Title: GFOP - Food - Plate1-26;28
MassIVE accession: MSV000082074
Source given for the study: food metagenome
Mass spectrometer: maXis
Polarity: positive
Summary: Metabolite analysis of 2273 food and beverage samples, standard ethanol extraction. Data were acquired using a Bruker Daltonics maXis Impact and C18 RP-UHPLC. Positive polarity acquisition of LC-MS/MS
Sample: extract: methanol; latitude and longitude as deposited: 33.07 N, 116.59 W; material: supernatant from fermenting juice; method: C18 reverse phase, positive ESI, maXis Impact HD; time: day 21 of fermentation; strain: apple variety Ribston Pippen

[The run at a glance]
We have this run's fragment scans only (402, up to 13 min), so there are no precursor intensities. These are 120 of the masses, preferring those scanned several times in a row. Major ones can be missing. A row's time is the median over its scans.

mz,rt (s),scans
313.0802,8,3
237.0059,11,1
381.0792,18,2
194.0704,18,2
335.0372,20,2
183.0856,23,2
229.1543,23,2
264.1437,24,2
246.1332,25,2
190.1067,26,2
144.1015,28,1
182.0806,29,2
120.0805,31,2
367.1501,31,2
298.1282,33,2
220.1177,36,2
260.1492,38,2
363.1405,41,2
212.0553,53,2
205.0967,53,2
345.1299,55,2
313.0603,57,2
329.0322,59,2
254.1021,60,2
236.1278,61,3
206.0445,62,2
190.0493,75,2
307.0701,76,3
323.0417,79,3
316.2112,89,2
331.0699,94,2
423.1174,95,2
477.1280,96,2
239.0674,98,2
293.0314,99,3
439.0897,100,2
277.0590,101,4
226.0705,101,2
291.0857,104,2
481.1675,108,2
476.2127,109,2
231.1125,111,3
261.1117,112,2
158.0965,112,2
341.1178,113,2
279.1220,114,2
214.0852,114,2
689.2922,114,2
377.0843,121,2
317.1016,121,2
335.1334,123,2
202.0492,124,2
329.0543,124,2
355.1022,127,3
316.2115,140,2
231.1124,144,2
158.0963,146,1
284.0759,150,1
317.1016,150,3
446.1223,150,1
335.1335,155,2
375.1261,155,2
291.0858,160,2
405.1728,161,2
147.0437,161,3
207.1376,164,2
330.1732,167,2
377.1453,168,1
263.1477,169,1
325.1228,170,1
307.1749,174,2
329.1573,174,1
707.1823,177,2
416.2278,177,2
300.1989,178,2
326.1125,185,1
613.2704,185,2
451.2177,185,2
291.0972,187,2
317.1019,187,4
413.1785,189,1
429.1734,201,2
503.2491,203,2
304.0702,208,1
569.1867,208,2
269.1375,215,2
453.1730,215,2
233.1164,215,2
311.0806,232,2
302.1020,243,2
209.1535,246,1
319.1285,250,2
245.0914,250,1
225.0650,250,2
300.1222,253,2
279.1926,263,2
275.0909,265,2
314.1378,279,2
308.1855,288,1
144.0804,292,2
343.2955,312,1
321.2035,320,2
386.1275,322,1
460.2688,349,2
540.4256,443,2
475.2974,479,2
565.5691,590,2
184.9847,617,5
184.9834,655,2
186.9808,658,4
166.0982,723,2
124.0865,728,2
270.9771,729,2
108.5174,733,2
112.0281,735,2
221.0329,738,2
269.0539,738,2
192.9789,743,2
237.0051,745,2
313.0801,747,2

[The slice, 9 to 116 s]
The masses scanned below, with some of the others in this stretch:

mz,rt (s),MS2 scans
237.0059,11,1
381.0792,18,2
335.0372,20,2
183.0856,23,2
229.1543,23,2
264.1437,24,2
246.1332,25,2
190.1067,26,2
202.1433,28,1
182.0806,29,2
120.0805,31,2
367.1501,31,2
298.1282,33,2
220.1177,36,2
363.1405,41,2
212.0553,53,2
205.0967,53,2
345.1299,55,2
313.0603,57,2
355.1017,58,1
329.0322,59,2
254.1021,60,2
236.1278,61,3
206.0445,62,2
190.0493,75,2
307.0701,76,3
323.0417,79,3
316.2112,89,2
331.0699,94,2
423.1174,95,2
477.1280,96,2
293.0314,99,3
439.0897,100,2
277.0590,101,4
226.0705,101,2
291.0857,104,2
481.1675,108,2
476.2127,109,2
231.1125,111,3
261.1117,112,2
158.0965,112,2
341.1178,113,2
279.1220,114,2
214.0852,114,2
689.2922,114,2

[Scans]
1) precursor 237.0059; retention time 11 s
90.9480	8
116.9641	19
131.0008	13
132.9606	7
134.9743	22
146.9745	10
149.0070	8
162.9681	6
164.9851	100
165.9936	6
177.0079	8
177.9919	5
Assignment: Reads as inorganic or metal-containing ion. (p = 0.80)

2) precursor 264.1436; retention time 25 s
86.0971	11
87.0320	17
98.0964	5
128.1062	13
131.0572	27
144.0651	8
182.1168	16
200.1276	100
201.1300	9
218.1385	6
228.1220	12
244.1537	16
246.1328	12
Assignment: Likely formula C11H21NO6 ([M+H]+, ion C11H22NO6+). (p = 0.98). Likely class: Carboxylic acids and derivatives.
Peak formulas, by exact mass: 86.0971 C5H12N+ (C6H10O6 lost); 98.0964 C6H12N+ (C5H10O6 lost); 128.1062 C7H14NO+ (C4H8O5 lost); 144.0651 C6H10NO3+ (C5H12O3 lost); 182.1168 C10H16NO2+; 200.1276 C10H18NO3+ (CH2O2 + H2O lost); 218.1385 C10H20NO4+ (CH2O2 lost); 228.1220 C11H18NO4+ (2 H2O lost); 246.1328 C11H20NO5+ (H2O lost)
Possible structures for C11H21NO6 [M+H]+ (probability): 0.19 CC(C)CC(NCC(=O)C(O)C(O)CO)C(=O)O; 0.16 CC(C)CC(NCC1(O)OCC(O)C1O)C(=O)O (in silico); 0.65 other

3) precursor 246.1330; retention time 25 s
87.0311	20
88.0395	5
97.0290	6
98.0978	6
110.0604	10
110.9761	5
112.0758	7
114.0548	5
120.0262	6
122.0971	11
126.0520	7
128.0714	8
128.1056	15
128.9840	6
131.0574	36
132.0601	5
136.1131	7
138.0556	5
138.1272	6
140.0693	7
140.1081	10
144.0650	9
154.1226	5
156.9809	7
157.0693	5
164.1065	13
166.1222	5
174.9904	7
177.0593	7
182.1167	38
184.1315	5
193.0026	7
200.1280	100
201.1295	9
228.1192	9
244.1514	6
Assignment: Comes out with scan 2, and together they fit one molecule, C11H21NO6, as [M+H]+ there and [M+H-H2O]+ here. So this ion is probably C11H20NO5+.
Peak formulas, by exact mass: 88.0395 C3H6NO2+ (C8H14O3 lost); 97.0290 C5H5O2+ (C6H15NO3 lost); 110.0604 C6H8NO+ (C5H12O4 lost); 112.0758 C6H10NO+ (C5H10O4 lost); 114.0548 C5H8NO2+ (C6H12O3 lost); 138.1272 C9H16N+ (C2H4O5 lost); 140.0693 C7H10NO2+ (C4H10O3 lost); 144.0650 C6H10NO3+ (C5H10O2 lost); 154.1226 C9H16NO+ (C2H4O4 lost); 164.1065 C10H14NO+; 166.1222 C10H16NO+ (CH4O4 lost); 182.1167 C10H16NO2+ (CH2O2 + H2O lost); 200.1280 C10H18NO3+ (CH2O2 lost)
Possible structures for C11H19NO5 [M+H]+ (probability): 0.41 CC(C)CC(C(=O)O)N1CC(O)CC1C(=O)O; 0.03 CC(=O)C(CCC(=O)O)NC(C(=O)O)C(C)C (in silico); 0.56 other

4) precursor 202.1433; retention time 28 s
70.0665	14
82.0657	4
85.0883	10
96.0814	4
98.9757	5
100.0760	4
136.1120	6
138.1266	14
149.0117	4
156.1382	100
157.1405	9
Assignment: Likely formula C10H19NO3 ([M+H]+, ion C10H20NO3+). (p = 0.95). Likely class: Carboxylic acids and derivatives.
Peak formulas, by exact mass: 82.0657 C5H8N+ (C5H12O3 lost); 96.0814 C6H10N+ (C4H10O3 lost); 100.0760 C5H10NO+ (C5H10O2 lost); 136.1120 C9H14N+; 138.1266 C9H16N+ (CH2O2 + H2O lost); 156.1382 C9H18NO+ (CH2O2 lost)
Possible structures for C10H19NO3 [M+H]+ (probability): 0.08 CC(=O)C(C)NC(CC(C)C)C(=O)O (in silico); 0.07 CCC(C)C(NC(C)C(C)=O)C(=O)O (in silico); 0.85 other

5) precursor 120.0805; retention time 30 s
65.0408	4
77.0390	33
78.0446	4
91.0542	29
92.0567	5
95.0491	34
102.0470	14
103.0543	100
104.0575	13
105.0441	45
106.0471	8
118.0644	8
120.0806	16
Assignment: Ion formula C8H10N+; adduct and structure open. (p = 1.00).
Peak formulas, by exact mass: 77.0390 C6H5+ (C2H5N lost); 91.0542 C7H7+ (CH3N lost); 102.0470 C8H6+•; 103.0543 C8H7+ (NH3 lost); 120.0806 C8H10N+ (precursor)

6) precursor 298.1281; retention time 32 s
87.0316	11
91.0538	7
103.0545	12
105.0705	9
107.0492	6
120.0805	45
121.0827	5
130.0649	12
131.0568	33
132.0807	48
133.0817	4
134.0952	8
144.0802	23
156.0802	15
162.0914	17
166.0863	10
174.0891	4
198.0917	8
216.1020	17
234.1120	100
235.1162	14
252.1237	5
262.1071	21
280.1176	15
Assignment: Likely formula C14H19NO6 ([M+H]+, ion C14H20NO6+). (p = 0.99). Likely class: Carboxylic acids and derivatives.
Peak formulas, by exact mass: 91.0538 C7H7+; 103.0545 C8H7+ (C6H13NO6 lost); 105.0705 C8H9+ (C6H11NO6 lost); 107.0492 C7H7O+ (C7H13NO5 lost); 120.0805 C8H10N+ (C6H10O6 lost); 130.0649 C9H8N+ (C5H12O6 lost); 132.0807 C9H10N+ (C5H10O6 lost); 134.0952 C9H12N+ (C5H8O6 lost); 144.0802 C10H10N+ (C4H10O6 lost); 156.0802 C11H10N+; 162.0914 C10H12NO+ (C4H8O5 lost); 166.0863 C9H12NO2+ (C5H8O4 lost); 198.0917 C13H12NO+; 216.1020 C13H14NO2+; 234.1120 C13H16NO3+ (CH2O2 + H2O lost); 252.1237 C13H18NO4+ (CH2O2 lost); 262.1071 C14H16NO4+ (2 H2O lost); 280.1176 C14H18NO5+ (H2O lost)
Possible structures for C14H19NO6 [M+H]+ (probability): 0.28 O=C(O)C(Cc1ccccc1)NCC1(O)OCC(O)C1O; 0.05 O=CC(NC(Cc1ccccc1)C(=O)O)C(O)C(O)CO (in silico); 0.03 O=C(O)C(Cc1ccccc1)N=CC(O)C(O)C(O)CO (in silico); 0.64 other

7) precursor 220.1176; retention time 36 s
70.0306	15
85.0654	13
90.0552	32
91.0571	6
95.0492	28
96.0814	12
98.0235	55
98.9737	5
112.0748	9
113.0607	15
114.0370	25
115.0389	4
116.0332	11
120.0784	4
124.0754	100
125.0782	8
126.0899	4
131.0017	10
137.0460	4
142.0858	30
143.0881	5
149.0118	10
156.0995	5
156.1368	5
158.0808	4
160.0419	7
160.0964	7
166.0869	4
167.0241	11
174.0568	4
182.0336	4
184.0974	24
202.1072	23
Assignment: C9H17NO5, seen as [M+H]+; assigned to pantothenic acid, CC(C)(CO)C(O)C(=O)NCCC(=O)O. (p = 0.92).
Peak formulas, by exact mass: 85.0654 C5H9O+ (C4H9NO4 lost); 90.0552 C3H8NO2+ (C6H10O3 lost); 95.0492 C6H7O+; 96.0814 C6H10N+ (C3H8O5 lost); 98.0235 C4H4NO2+; 112.0748 C6H10NO+ (C3H8O4 lost); 116.0332 C4H6NO3+ (piece *C(=O)NCCC(=O)O); 124.0754 C7H10NO+; 142.0858 C7H12NO2+ (C2H6O3 lost); 158.0808 C7H12NO3+ (C2H6O2 lost); 160.0964 C7H14NO3+ (piece *CNC(=O)C(O)C(C)(C)CO); 202.1072 C9H16NO4+ (H2O lost)
Possible structures for C9H17NO5 [M+H]+ (probability): 0.92 pantothenic acid, CC(C)(CO)C(O)C(=O)NCCC(=O)O; 0.08 other

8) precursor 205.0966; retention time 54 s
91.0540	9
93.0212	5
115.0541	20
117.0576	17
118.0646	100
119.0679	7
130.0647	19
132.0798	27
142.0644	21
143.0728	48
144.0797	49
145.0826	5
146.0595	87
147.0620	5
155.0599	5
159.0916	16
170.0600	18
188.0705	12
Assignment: [M+H]+ of Tryptophan (C11H12N2O2); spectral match. NC(Cc1c[nH]c2ccccc12)C(=O)O.
Peak formulas, by exact mass: 91.0540 C7H7+ (C4H6N2O2 lost); 115.0541 C9H7+ (C2H6N2O2 lost); 117.0576 C8H7N+•; 118.0646 C8H8N+ (piece *c1c[nH]c2ccccc12); 130.0647 C9H8N+ indolylmethyl (quinolinium); 132.0798 C9H10N+ (piece *Cc1c[nH]c2ccccc12); 142.0644 C10H8N+ (CH5NO2 lost); 143.0728 C10H9N+•; 144.0797 C10H10N+ (CH3NO2 lost); 146.0595 C9H8NO+ (C2H5NO lost); 159.0916 C10H11N2+ tryptophan immonium; 170.0600 C11H8NO+ (H2O + NH3 lost); 188.0705 C11H10NO2+ (NH3 lost)

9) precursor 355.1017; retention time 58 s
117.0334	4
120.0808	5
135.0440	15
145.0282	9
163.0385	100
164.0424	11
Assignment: Level 2: Chlorogenic Acid | C16H18O9 | [M+H]+ | C1(O)C(O)CC(O)(C(=O)O)CC1OC(=O)C=Cc1ccc(O)c(O)c1 Ambiguous: Cryptochlorogenic acid (O=C(C=Cc1ccc(O)c(O)c1)OC1C(O)CC(O)(C(=O)O)CC1O) fits too.
Peak formulas, by exact mass: 117.0334 C8H5O+; 135.0440 C8H7O2+; 145.0282 C9H5O2+; 163.0385 C9H7O3+ (C7H12O6 lost)

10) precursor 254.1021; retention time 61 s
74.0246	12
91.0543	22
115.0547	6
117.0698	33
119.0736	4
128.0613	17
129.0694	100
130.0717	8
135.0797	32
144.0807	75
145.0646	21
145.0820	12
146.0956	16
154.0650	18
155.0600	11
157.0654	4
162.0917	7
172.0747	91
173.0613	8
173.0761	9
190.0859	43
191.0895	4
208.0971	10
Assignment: Likely formula C12H15NO5 ([M+H]+, ion C12H16NO5+). (p = 0.99).
Peak formulas, by exact mass: 91.0543 C7H7+ (C5H9NO5 lost); 115.0547 C9H7+ (C3H9NO5 lost); 117.0698 C9H9+ (C3H7NO5 lost); 128.0613 C10H8+•; 129.0694 C10H9+ (C2H7NO5 lost); 135.0797 C9H11O+ (C3H5NO4 lost); 144.0807 C10H10N+ (C2H6O5 lost); 145.0646 C10H9O+ (C2H7NO4 lost); 146.0956 C10H12N+ (C2H4O5 lost); 154.0650 C11H8N+; 162.0917 C10H12NO+ (C2H4O4 lost); 172.0747 C11H10NO+; 190.0859 C11H12NO2+ (CH2O2 + H2O lost); 208.0971 C11H14NO3+ (CH2O2 lost)

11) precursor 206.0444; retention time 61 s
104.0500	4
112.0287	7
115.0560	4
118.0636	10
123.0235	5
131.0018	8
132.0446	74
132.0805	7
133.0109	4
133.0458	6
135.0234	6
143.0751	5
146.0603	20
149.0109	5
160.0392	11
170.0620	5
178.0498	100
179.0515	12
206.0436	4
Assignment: Likely xanthurenic acid, O=C(O)c1cc(O)c2cccc(O)c2n1 (C10H7NO4, [M+H]+). (p = 0.72). Likely class: Quinolines and derivatives.
Peak formulas, by exact mass: 104.0500 C7H6N+ (C3H2O4 lost); 132.0446 C8H6NO+ (C2H2O3 lost); 160.0392 C9H6NO2+ (CH2O2 lost); 178.0498 C9H8NO3+ (CO lost); 206.0436 C10H8NO4+ (precursor)
Possible structures for C10H7NO4 [M+H]+ (probability): 0.72 xanthurenic acid, O=C(O)c1cc(O)c2cccc(O)c2n1; 0.28 other

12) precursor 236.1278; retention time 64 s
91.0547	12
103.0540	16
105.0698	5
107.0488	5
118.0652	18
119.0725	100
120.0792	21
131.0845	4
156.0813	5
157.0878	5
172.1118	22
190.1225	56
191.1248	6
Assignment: Likely formula C13H17NO3 ([M+H]+, ion C13H18NO3+). (p = 0.94). Likely class: Carboxylic acids and derivatives.
Peak formulas, by exact mass: 91.0547 C7H7+ (C6H11NO3 lost); 103.0540 C8H7+ (C5H11NO3 lost); 105.0698 C8H9+ (C5H9NO3 lost); 107.0488 C7H7O+ (C6H11NO2 lost); 118.0652 C8H8N+ (C5H10O3 lost); 119.0725 C8H9N+•; 131.0845 C10H11+ (C3H7NO3 lost); 156.0813 C11H10N+; 172.1118 C12H14N+ (CH2O2 + H2O lost); 190.1225 C12H16NO+ (CH2O2 lost)
Possible structures for C13H17NO3 [M+H]+ (probability): 0.19 CC(=O)C(C)NC(Cc1ccccc1)C(=O)O (in silico); 0.81 other

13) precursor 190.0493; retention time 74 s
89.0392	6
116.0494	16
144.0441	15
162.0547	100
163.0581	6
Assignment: [M+H]+ of Kynurenic acid (C10H7NO3); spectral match. O=C(O)c1cc(=O)c2ccccc2[nH]1 Ambiguous: 1-oxo-1,2-dihydroisoquinoline-3-carboxylic acid (O=C(O)c1cc2ccccc2c(=O)[nH]1) fits too.
Peak formulas, by exact mass: 89.0392 C7H5+ (C3H3NO3 lost); 116.0494 C8H6N+ (C2H2O3 lost); 144.0441 C9H6NO+ (CH2O2 lost); 162.0547 C9H8NO2+ (CO lost)

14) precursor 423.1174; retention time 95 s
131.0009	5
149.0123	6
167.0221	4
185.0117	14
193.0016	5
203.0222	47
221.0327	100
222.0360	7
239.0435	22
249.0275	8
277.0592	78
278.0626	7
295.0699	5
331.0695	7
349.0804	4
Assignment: Losses from the precursor: C6H10O4 to 277.0592. Candidate ion formulas, none certain: C18H25NaO8P+, score 0.14; C14H23N4O9S+, score 0.08.

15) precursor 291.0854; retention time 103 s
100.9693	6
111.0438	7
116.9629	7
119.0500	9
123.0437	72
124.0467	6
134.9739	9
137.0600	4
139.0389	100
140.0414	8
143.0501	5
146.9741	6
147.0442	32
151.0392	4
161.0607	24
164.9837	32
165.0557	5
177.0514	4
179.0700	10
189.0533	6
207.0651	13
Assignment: C15H14O6, seen as [M+H]+. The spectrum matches epicatechin, Oc1cc(O)cc2c1CC(O)C(c1ccc(O)c(O)c1)O2 (MSI level 2). Alternative with the same formula: 3`,4,4`,5,7-Pentahydroxyflavan (Oc1cc(O)c2c(c1)OC(c1ccc(O)c(O)c1)CC2O).
Peak formulas, by exact mass: 111.0438 C6H7O2+ (C9H8O4 lost); 123.0437 C7H7O2+ (C8H8O4 lost); 139.0389 C7H7O3+ (C8H8O3 lost); 147.0442 C9H7O2+ (C6H8O4 lost); 151.0392 C8H7O3+ (C7H8O3 lost); 179.0700 C10H11O3+ (C5H4O3 lost); 189.0533 C11H9O3+ (C4H6O3 lost); 207.0651 C11H11O4+ (C4H4O2 lost)

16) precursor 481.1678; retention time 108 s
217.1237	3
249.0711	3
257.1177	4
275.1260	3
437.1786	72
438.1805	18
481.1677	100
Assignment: Likely formula C21H30O11 ([M+Na]+, ion C21H30NaO11+). Another ion of the same compound would help confirm this. (p = 0.92).
Peak formulas, by exact mass: 257.1177 C16H17O3+; 437.1786 C20H30NaO9+ (CO2 lost); 481.1677 C21H30NaO11+ (precursor)

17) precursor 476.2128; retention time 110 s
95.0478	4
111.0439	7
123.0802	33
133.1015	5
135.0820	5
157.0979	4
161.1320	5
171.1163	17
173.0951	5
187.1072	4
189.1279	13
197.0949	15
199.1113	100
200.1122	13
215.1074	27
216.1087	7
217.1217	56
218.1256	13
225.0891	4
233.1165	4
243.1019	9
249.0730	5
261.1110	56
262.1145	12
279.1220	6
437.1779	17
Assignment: Comes out with scan 16, and together they fit one molecule, C21H30O11, as [M+Na]+ there and [M+NH4]+ here. That would make the ion C21H34NO11+.
Peak formulas, by exact mass: 111.0439 C6H7O2+; 123.0802 C8H11O+; 133.1015 C10H13+; 161.1320 C12H17+; 171.1163 C13H15+; 173.0951 C12H13O+; 189.1279 C13H17O+; 197.0949 C14H13O+; 199.1113 C14H15O+; 217.1217 C14H17O2+; 233.1165 C14H17O3+; 243.1019 C15H15O3+; 261.1110 C15H17O4+; 279.1220 C15H19O5+ (C6H15NO6 lost)
Possible structures for C21H30O11 [M+NH4]+ (probability): 0.20 CC(C=CC1(O)C2(C)CC(OC3OC(CO)C(O)C(O)C3O)CC1(C)C(=O)O2)=CC(=O)O; 0.15 CC1C(OC2OC(CO)C(O)C(O)C2O)CCC2(C)C(O)c3ccoc3C(O)(C(=O)O)C12; 0.14 CC(C=CC1(O)C2(C)CC(OCC3OC(O)C(O)C(O)C3O)CC1(C)C(=O)O2)=CC(=O)O; 0.51 other

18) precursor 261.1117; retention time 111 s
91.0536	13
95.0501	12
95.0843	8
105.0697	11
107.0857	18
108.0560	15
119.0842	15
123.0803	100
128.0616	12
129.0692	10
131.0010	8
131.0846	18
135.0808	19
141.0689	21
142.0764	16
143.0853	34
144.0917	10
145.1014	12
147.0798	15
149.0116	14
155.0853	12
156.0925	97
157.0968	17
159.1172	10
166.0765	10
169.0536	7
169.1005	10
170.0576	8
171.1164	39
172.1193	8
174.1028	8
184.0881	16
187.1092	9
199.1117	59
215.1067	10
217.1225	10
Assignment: Ion formula C15H17O4+; adduct and structure open. (p = 1.00).
Peak formulas, by exact mass: 91.0536 C7H7+ (C8H10O4 lost); 105.0697 C8H9+ (C7H8O4 lost); 107.0857 C8H11+ (C7H6O4 lost); 108.0560 C7H8O+•; 123.0803 C8H11O+ (C7H6O3 lost); 128.0616 C10H8+•; 129.0692 C10H9+ (C5H8O4 lost); 131.0846 C10H11+ (C5H6O4 lost); 135.0808 C9H11O+ (C6H6O3 lost); 141.0689 C11H9+ (C4H8O4 lost); 142.0764 C11H10+•; 143.0853 C11H11+ (C4H6O4 lost); 145.1014 C11H13+ (C4H4O4 lost); 147.0798 C10H11O+ (C5H6O3 lost); 155.0853 C12H11+ (C3H6O4 lost); 156.0925 C12H12+•; 159.1172 C12H15+ (C3H2O4 lost); 166.0765 C13H10+•; 169.1005 C13H13+ (C2H4O4 lost); 171.1164 C13H15+ (C2H2O4 lost); 184.0881 C13H12O+•; 199.1117 C14H15O+ (CH2O3 lost); 215.1067 C14H15O2+ (CH2O2 lost); 217.1225 C14H17O2+ (CO2 lost)

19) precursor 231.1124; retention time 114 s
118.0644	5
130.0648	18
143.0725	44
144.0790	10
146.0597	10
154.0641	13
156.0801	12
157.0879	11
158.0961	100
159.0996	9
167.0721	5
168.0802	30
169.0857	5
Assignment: Tetrahydroharman-3-carboxylic acid, C13H14N2O2, [M+H]+, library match (level 2). SMILES O=C(O)C1Cc2c([nH]c3ccccc23)C(C)N1 A positional isomer or stereoisomer could give the same spectrum.
Peak formulas, by exact mass: 118.0644 C8H8N+ (C5H7NO2 lost); 130.0648 C9H8N+ indolylmethyl (quinolinium); 143.0725 C10H9N+•; 146.0597 C9H8NO+ (C4H7NO lost); 154.0641 C11H8N+ (C2H7NO2 lost); 156.0801 C11H10N+ (C2H5NO2 lost); 157.0879 C11H11N+•; 158.0961 C11H12N+ (C2H3NO2 lost); 168.0802 C12H10N+ (CH5NO2 lost)

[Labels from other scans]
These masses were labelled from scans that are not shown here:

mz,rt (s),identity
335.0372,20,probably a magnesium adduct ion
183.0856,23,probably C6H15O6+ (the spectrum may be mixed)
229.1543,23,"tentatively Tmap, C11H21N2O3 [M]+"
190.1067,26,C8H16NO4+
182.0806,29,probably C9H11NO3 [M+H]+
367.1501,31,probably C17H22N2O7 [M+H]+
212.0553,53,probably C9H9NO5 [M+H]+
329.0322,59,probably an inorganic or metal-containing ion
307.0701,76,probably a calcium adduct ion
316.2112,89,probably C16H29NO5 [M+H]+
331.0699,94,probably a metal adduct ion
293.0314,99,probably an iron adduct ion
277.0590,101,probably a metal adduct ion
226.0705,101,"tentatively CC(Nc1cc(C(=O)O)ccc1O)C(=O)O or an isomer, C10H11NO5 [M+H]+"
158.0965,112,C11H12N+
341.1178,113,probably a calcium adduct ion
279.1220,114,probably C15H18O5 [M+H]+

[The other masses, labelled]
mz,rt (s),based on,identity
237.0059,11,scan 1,probably an inorganic or metal-containing ion
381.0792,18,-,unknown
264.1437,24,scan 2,probably C11H21NO6 [M+H]+
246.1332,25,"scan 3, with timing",probably [M+H-H2O]+ of the molecule that gives 264.1437 (C11H21NO6)
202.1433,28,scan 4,probably C10H19NO3 [M+H]+
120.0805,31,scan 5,C8H10N+
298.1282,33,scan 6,probably C14H19NO6 [M+H]+
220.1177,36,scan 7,"pantothenic acid, C9H17NO5 [M+H]+"
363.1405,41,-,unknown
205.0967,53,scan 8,"putatively Tryptophan, C11H12N2O2 [M+H]+"
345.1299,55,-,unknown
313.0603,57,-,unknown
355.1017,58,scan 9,"putatively Chlorogenic Acid or an isomer, C16H18O9 [M+H]+"
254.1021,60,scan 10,probably C12H15NO5 [M+H]+
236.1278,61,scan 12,probably C13H17NO3 [M+H]+
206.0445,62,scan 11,"likely xanthurenic acid, C10H7NO4 [M+H]+"
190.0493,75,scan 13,"putatively Kynurenic acid or an isomer, C10H7NO3 [M+H]+"
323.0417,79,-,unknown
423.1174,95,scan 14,unknown
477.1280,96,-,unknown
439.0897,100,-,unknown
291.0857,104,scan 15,"putatively epicatechin or an isomer, C15H14O6 [M+H]+"
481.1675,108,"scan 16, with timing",probably [M+Na]+ of the molecule that gives 476.2127 (C21H30O11)
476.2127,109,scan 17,probably C21H30O11 [M+NH4]+
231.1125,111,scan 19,"putatively Tetrahydroharman-3-carboxylic acid, C13H14N2O2 [M+H]+"
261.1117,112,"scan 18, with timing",probably [M+H-H2O]+ of the molecule that gives 279.1220 (C15H18O5)
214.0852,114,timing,probably [M+H-NH3]+ of the molecule that gives 231.1125 (putatively Tetrahydroharman-3-carboxylic acid)
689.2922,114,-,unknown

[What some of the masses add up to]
- At 24 s, 2 masses probably come from one molecule, C11H21NO6: 264.1437 [M+H]+ and 246.1332 [M+H-H2O]+.
- At 109 s, 2 masses probably come from one molecule, C21H30O11: 476.2127 [M+NH4]+ and 481.1675 [M+Na]+.
- At 111 s, 2 masses probably come from one molecule, putatively Tetrahydroharman-3-carboxylic acid (C13H14N2O2): 231.1125 [M+H]+ and 214.0852 [M+H-NH3]+.
- At 114 s, 2 masses probably come from one molecule, C15H18O5: 279.1220 [M+H]+ and 261.1117 [M+H-H2O]+.